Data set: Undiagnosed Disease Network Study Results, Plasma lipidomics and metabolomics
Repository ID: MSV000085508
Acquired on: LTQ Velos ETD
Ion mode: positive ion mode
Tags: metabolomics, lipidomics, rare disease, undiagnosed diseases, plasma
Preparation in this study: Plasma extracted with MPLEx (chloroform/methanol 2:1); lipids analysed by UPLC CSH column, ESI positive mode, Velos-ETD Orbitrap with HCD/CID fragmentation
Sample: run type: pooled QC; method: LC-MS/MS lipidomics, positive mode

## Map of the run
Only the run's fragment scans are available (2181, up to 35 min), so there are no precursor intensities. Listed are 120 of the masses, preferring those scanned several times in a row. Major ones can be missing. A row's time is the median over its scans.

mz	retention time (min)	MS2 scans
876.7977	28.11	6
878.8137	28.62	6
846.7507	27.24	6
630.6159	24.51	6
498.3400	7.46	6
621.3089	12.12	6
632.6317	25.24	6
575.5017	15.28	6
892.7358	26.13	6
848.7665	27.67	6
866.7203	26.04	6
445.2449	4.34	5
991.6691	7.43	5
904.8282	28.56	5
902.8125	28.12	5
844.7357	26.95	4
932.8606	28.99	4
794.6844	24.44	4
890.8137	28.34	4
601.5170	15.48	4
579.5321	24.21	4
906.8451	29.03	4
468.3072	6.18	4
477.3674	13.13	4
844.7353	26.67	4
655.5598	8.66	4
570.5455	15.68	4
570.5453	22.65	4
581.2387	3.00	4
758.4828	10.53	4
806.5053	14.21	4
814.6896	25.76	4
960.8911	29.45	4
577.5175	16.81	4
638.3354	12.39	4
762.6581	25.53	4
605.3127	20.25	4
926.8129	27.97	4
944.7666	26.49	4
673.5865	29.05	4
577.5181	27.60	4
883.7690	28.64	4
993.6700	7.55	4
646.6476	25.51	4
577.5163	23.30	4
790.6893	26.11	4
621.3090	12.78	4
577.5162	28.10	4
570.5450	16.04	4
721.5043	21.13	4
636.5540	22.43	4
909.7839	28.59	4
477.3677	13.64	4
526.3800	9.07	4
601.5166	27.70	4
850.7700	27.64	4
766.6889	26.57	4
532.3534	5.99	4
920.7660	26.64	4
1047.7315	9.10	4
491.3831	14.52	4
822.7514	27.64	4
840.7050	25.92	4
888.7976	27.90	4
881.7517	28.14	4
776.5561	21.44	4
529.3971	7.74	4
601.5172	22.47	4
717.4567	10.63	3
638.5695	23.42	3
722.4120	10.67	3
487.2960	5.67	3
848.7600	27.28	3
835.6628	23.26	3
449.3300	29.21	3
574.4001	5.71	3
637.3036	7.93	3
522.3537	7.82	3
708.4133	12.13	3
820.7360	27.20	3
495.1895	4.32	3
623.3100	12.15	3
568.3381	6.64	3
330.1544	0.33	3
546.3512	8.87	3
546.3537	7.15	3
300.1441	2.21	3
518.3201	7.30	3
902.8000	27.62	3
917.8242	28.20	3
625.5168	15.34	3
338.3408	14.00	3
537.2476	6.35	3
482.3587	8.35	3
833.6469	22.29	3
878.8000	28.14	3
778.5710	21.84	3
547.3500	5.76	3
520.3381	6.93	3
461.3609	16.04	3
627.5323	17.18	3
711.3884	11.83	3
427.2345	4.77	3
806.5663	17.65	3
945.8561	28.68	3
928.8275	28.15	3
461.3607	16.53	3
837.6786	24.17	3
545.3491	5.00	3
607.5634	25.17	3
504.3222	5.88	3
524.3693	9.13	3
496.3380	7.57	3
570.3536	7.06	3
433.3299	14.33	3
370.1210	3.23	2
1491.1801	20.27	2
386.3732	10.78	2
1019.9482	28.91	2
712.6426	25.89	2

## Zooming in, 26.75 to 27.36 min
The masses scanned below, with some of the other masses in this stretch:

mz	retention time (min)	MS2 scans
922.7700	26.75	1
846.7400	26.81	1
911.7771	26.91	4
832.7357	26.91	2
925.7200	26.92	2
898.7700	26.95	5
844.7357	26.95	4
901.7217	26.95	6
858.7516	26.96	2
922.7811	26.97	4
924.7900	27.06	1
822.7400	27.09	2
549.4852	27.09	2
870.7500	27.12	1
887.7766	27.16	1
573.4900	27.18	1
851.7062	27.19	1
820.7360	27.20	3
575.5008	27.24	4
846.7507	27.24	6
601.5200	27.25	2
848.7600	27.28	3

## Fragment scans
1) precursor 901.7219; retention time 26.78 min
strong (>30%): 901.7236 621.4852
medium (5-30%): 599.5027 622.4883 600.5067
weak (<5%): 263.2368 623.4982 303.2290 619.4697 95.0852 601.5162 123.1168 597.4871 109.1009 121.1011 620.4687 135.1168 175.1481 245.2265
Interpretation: Best ion formula, uncertain: C57H98NaO6+.
Peak formulas, by exact mass:
- 901.7236 = C57H98NaO6+ precursor
- 623.4982 = C39H68NaO4+
- 599.5027 = C39H67O4+
- 303.2290 = C18H32NaO2+
- 263.2368 = C18H31O+
- 95.0852 = C7H11+

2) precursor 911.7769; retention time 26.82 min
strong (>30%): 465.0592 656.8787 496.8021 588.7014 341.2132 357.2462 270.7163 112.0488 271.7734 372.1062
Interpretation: Best ion formula, uncertain: C57H103N2O6+. This ion alone may not settle the call.

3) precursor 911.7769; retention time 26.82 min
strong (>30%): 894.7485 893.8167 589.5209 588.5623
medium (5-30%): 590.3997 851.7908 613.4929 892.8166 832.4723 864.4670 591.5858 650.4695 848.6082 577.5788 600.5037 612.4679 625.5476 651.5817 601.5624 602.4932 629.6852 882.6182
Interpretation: Best ion formula, uncertain: C57H103N2O6+. This ion alone may not settle the call.

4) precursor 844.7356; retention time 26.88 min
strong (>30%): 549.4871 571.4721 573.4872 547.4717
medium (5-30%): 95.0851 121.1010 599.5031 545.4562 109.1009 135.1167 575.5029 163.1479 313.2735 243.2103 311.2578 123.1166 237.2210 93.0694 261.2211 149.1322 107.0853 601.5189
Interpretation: triacylglycerol; TG 50:4; C53H94O6; [M+NH4]+.
Peak formulas, by exact mass:
- 601.5189 = C39H69O4+
- 599.5031 = C39H67O4+
- 575.5029 = C37H67O4+
- 573.4872 = C37H65O4+
- 571.4721 = C37H63O4+
- 549.4871 = C35H65O4+
- 547.4717 = C35H63O4+
- 545.4562 = C35H61O4+
- 313.2735 = C19H37O3+
- 311.2578 = C19H35O3+
- 261.2211 = C18H29O+
- 243.2103 = C18H27+
- 237.2210 = C16H29O+
- 163.1479 = C12H19+
- 149.1322 = C11H17+
- 135.1167 = C10H15+
- 123.1166 = C9H15+
- 121.1010 = C9H13+
- 109.1009 = C8H13+
- 107.0853 = C8H11+
- 95.0851 = C7H11+
- 93.0694 = C7H9+

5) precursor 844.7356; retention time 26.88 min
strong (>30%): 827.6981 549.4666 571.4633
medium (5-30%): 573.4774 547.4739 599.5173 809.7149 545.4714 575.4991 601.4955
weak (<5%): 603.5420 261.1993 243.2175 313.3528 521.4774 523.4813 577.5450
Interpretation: Composition C53H98NO6+; not identified further. A better scan would help confirm this.

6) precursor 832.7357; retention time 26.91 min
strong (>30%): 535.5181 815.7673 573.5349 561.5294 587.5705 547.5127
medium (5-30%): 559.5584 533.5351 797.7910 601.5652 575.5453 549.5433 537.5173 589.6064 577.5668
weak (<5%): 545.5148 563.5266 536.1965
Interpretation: Composition C52H98NO6+; not identified further. A better scan would help confirm this.

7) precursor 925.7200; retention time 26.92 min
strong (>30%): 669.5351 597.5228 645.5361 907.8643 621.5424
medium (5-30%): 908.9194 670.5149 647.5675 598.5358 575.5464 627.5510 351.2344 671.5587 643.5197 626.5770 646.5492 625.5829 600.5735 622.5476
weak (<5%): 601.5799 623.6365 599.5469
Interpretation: Composition C59H98NaO6+; not identified further. A better scan would help confirm this. Confidence 0.95.
Peak formulas, by exact mass:
- 597.5228 = C40H69O3+

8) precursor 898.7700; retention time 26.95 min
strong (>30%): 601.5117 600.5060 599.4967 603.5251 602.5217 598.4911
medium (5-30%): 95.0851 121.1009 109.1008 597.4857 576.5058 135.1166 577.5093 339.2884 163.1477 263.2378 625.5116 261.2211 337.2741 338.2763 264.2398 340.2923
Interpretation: Composition C57H102NO6+; not identified further. The selected precursor is its M+2 isotope peak.

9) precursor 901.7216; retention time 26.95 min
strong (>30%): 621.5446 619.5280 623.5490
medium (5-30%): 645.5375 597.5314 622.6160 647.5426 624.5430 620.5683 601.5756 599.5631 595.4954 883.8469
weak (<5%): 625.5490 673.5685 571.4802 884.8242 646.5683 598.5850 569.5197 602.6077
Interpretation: Likely formula C57H98O6 ([M+Na]+, ion C57H98NaO6+). A better scan would help confirm this. Confidence 0.92.
Peak formulas, by exact mass:
- 624.5430 = C40H73NaO3+•
- 621.5446 = C39H73O5+
- 601.5756 = C37H77O5+

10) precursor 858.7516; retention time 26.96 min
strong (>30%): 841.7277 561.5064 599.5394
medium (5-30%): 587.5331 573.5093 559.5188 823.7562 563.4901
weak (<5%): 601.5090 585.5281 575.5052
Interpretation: Best ion formula, uncertain: C54H100NO6+. A better scan would help confirm this. Confidence 0.75.
Peak formulas, by exact mass:
- 841.7277 = C54H97O6+ (loss of NH3)
- 599.5394 = C40H71O3+
- 573.5093 = C34H69O6+
- 561.5064 = C33H69O6+

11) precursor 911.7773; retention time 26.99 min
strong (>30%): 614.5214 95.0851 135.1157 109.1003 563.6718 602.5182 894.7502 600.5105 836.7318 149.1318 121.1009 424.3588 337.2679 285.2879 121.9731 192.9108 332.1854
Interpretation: Best ion formula, uncertain: C57H103N2O6+. This ion alone may not settle the call. Confidence 0.81.
Peak formulas, by exact mass:
- 894.7502 = C57H100NO6+ (loss of NH3)
- 836.7318 = C54H96N2O4+•
- 600.5105 = C39H68O4+•
- 337.2679 = C16H37N2O5+
- 332.1854 = C19H26NO4+
- 149.1318 = C11H17+
- 135.1157 = C10H15+
- 121.1009 = C9H13+
- 109.1003 = C8H13+
- 95.0851 = C7H11+

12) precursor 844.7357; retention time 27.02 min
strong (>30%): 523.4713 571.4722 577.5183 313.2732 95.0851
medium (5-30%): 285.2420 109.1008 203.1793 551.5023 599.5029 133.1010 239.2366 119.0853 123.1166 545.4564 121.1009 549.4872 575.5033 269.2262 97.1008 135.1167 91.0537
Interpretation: triacylglycerol; TG 50:4; C53H94O6; [M+NH4]+.
Peak formulas, by exact mass:
- 599.5029 = C39H67O4+
- 577.5183 = C37H69O4+
- 575.5033 = C37H67O4+
- 571.4722 = C37H63O4+
- 551.5023 = C35H67O4+
- 549.4872 = C35H65O4+
- 545.4564 = C35H61O4+
- 523.4713 = C33H63O4+
- 313.2732 = C19H37O3+
- 285.2420 = C17H33O3+
- 269.2262 = C20H29+
- 239.2366 = C16H31O+
- 203.1793 = C15H23+
- 135.1167 = C10H15+
- 133.1010 = C10H13+
- 123.1166 = C9H15+
- 121.1009 = C9H13+
- 119.0853 = C9H11+
- 109.1008 = C8H13+
- 97.1008 = C7H13+
- 95.0851 = C7H11+
- 91.0537 = C7H7+

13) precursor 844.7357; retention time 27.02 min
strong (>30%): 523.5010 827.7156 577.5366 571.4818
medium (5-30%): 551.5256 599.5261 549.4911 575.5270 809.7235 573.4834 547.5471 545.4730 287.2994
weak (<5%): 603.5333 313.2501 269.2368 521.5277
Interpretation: Composition C53H98NO6+; not identified further. A better scan would help confirm this.

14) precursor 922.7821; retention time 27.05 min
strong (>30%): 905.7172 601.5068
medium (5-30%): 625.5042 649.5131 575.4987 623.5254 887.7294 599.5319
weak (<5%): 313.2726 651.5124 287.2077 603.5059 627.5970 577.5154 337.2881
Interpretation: Composition C59H104NO6+; not identified further.

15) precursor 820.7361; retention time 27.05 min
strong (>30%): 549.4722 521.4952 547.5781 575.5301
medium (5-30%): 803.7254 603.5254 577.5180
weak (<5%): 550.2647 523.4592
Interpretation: Best ion formula, uncertain: C51H98NO6+.

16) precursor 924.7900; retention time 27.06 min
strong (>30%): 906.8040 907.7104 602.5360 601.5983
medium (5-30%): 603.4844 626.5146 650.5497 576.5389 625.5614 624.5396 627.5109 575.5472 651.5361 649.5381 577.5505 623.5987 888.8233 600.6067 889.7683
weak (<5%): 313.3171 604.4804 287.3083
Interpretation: Best ion formula, uncertain: C59H104NO6+. The selected precursor is its M+2 isotope peak.

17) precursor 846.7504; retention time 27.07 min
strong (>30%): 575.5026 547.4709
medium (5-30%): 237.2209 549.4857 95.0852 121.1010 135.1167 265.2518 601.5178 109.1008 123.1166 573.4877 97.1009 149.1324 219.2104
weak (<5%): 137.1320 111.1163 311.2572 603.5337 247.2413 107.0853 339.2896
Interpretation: Lipid: TG 50:3 (C53H96O6, [M+NH4]+).
Peak formulas, by exact mass:
- 601.5178 = C39H69O4+
- 575.5026 = C37H67O4+
- 573.4877 = C37H65O4+
- 549.4857 = C35H65O4+
- 547.4709 = C35H63O4+
- 265.2518 = C18H33O+
- 237.2209 = C16H29O+
- 219.2104 = C16H27+
- 149.1324 = C11H17+
- 137.1320 = C10H17+
- 135.1167 = C10H15+
- 123.1166 = C9H15+
- 121.1010 = C9H13+
- 111.1163 = C8H15+
- 109.1008 = C8H13+
- 97.1009 = C7H13+
- 95.0852 = C7H11+

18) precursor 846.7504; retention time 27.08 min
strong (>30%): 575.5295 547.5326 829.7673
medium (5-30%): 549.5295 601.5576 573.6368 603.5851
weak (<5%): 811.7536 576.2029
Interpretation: Best ion formula, uncertain: C53H100NO6+.

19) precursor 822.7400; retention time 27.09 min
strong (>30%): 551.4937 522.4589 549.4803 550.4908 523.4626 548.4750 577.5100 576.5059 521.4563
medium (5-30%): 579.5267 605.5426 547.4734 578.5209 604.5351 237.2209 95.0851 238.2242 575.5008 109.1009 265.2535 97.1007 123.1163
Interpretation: Best ion formula, uncertain: C51H98NO6+. The selected precursor is its M+2 isotope peak.

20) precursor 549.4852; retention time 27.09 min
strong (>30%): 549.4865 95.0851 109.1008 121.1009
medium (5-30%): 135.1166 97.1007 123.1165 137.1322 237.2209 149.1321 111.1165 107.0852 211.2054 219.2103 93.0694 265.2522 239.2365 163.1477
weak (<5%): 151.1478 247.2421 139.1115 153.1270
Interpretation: Composition C35H65O4+; not identified further. Confidence 0.99. Likely class: Glycerolipids.
Peak formulas, by exact mass:
- 549.4865 = C35H65O4+ precursor
- 265.2522 = C18H33O+
- 247.2421 = C18H31+
- 239.2365 = C16H31O+
- 237.2209 = C16H29O+
- 219.2103 = C16H27+
- 211.2054 = C14H27O+
- 163.1477 = C12H19+
- 153.1270 = C10H17O+
- 151.1478 = C11H19+
- 149.1321 = C11H17+
- 139.1115 = C9H15O+
- 137.1322 = C10H17+
- 135.1166 = C10H15+
- 123.1165 = C9H15+
- 121.1009 = C9H13+
- 111.1165 = C8H15+
- 109.1008 = C8H13+
- 107.0852 = C8H11+
- 97.1007 = C7H13+
- 95.0851 = C7H11+
- 93.0694 = C7H9+

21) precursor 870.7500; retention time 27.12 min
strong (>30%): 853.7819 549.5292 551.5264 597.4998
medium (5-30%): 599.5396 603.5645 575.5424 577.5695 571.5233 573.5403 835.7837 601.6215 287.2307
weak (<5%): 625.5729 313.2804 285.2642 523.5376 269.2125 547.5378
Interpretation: Best ion formula, uncertain: C55H100NO6+.

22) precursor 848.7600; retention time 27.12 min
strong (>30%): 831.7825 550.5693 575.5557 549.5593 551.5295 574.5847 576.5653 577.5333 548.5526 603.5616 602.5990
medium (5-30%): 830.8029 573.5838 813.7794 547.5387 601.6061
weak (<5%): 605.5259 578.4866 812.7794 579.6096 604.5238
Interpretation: Best ion formula, uncertain: C53H100NO6+. The selected precursor is its M+2 isotope peak.

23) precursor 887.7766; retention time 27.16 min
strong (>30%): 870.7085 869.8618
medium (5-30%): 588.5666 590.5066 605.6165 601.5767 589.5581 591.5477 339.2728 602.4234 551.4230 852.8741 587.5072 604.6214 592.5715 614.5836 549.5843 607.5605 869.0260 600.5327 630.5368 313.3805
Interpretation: Best ion formula, uncertain: C55H103N2O6+. This ion alone may not settle the call.

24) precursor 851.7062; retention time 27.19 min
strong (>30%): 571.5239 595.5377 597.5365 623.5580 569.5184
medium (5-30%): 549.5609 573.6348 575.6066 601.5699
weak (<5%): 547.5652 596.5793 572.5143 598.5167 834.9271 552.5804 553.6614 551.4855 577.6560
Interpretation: Appears at about the same time as scan 17, and together they fit one molecule, C53H96O6, as [M+NH4]+ there and [M+Na]+ here. That would make the ion C53H96NaO6+.

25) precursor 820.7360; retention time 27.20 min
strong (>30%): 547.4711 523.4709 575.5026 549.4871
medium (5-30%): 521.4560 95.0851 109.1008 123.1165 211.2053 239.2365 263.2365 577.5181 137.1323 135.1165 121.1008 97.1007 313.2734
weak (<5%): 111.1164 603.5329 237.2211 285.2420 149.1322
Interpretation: triacylglycerol; TG 48:2; C51H94O6; [M+NH4]+.
Peak formulas, by exact mass:
- 603.5329 = C39H71O4+
- 577.5181 = C37H69O4+
- 575.5026 = C37H67O4+
- 549.4871 = C35H65O4+
- 547.4711 = C35H63O4+
- 523.4709 = C33H63O4+
- 521.4560 = C33H61O4+
- 313.2734 = C19H37O3+
- 285.2420 = C17H33O3+
- 263.2365 = C18H31O+
- 239.2365 = C16H31O+
- 237.2211 = C16H29O+
- 211.2053 = C14H27O+
- 149.1322 = C11H17+
- 137.1323 = C10H17+
- 135.1165 = C10H15+
- 123.1165 = C9H15+
- 121.1008 = C9H13+
- 111.1164 = C8H15+
- 109.1008 = C8H13+
- 97.1007 = C7H13+
- 95.0851 = C7H11+

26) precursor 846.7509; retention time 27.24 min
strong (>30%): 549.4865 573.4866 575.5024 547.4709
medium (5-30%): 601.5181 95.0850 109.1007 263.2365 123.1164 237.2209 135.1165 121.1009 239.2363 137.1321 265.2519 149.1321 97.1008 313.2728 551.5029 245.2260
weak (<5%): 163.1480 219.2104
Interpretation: [M+NH4]+ of TG 50:3, C53H96O6 (rule-based lipid annotation).
Peak formulas, by exact mass:
- 601.5181 = C39H69O4+
- 575.5024 = C37H67O4+
- 573.4866 = C37H65O4+
- 551.5029 = C35H67O4+
- 549.4865 = C35H65O4+
- 547.4709 = C35H63O4+
- 313.2728 = C19H37O3+
- 265.2519 = C18H33O+
- 263.2365 = C18H31O+
- 245.2260 = C18H29+
- 239.2363 = C16H31O+
- 237.2209 = C16H29O+
- 219.2104 = C16H27+
- 163.1480 = C12H19+
- 149.1321 = C11H17+
- 137.1321 = C10H17+
- 135.1165 = C10H15+
- 123.1164 = C9H15+
- 121.1009 = C9H13+
- 109.1007 = C8H13+
- 97.1008 = C7H13+
- 95.0850 = C7H11+

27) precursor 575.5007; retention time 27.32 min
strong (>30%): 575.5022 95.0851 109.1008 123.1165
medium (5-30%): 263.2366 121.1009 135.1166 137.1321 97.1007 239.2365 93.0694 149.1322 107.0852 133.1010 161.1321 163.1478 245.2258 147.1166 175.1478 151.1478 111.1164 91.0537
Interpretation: Composition C37H67O4+; not identified further. Confidence 0.99.
Peak formulas, by exact mass:
- 575.5022 = C37H67O4+ precursor
- 263.2366 = C18H31O+
- 245.2258 = C18H29+
- 239.2365 = C16H31O+
- 175.1478 = C13H19+
- 163.1478 = C12H19+
- 161.1321 = C12H17+
- 151.1478 = C11H19+
- 149.1322 = C11H17+
- 147.1166 = C11H15+
- 137.1321 = C10H17+
- 135.1166 = C10H15+
- 133.1010 = C10H13+
- 123.1165 = C9H15+
- 121.1009 = C9H13+
- 111.1164 = C8H15+
- 109.1008 = C8H13+
- 107.0852 = C8H11+
- 97.1007 = C7H13+
- 95.0851 = C7H11+
- 93.0694 = C7H9+
- 91.0537 = C7H7+

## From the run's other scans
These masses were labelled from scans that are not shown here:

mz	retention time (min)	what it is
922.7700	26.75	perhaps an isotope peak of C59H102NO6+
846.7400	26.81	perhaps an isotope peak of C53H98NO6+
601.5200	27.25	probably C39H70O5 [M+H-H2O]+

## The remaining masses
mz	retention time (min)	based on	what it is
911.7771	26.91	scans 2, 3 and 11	tentatively C57H103N2O6+
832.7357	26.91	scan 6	probably C52H98NO6+
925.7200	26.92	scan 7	probably C59H98NaO6+
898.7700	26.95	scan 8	perhaps an isotope peak of C57H102NO6+
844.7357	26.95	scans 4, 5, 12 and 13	TG 50:4, C53H94O6 [M+NH4]+
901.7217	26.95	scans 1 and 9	probably C57H98O6 [M+Na]+
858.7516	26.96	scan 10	tentatively C54H100NO6+
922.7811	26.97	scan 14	probably C59H104NO6+
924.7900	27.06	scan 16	perhaps an isotope peak of C59H104NO6+
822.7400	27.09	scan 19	perhaps an isotope peak of C51H98NO6+
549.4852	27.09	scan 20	C35H65O4+
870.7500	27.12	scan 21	tentatively C55H100NO6+
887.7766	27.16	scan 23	tentatively C55H103N2O6+
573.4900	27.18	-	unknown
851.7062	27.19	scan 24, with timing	probably [M+Na]+ of the molecule that gives 846.7507 (TG 50:3)
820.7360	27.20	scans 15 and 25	TG 48:2, C51H94O6 [M+NH4]+
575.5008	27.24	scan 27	C37H67O4+
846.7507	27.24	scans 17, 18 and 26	TG 50:3, C53H96O6 [M+NH4]+
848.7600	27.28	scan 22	perhaps an isotope peak of C53H100NO6+

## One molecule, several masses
- At 27.24 min, 2 masses probably come from one molecule, TG 50:3 (C53H96O6): 846.7507 [M+NH4]+ and 851.7062 [M+Na]+.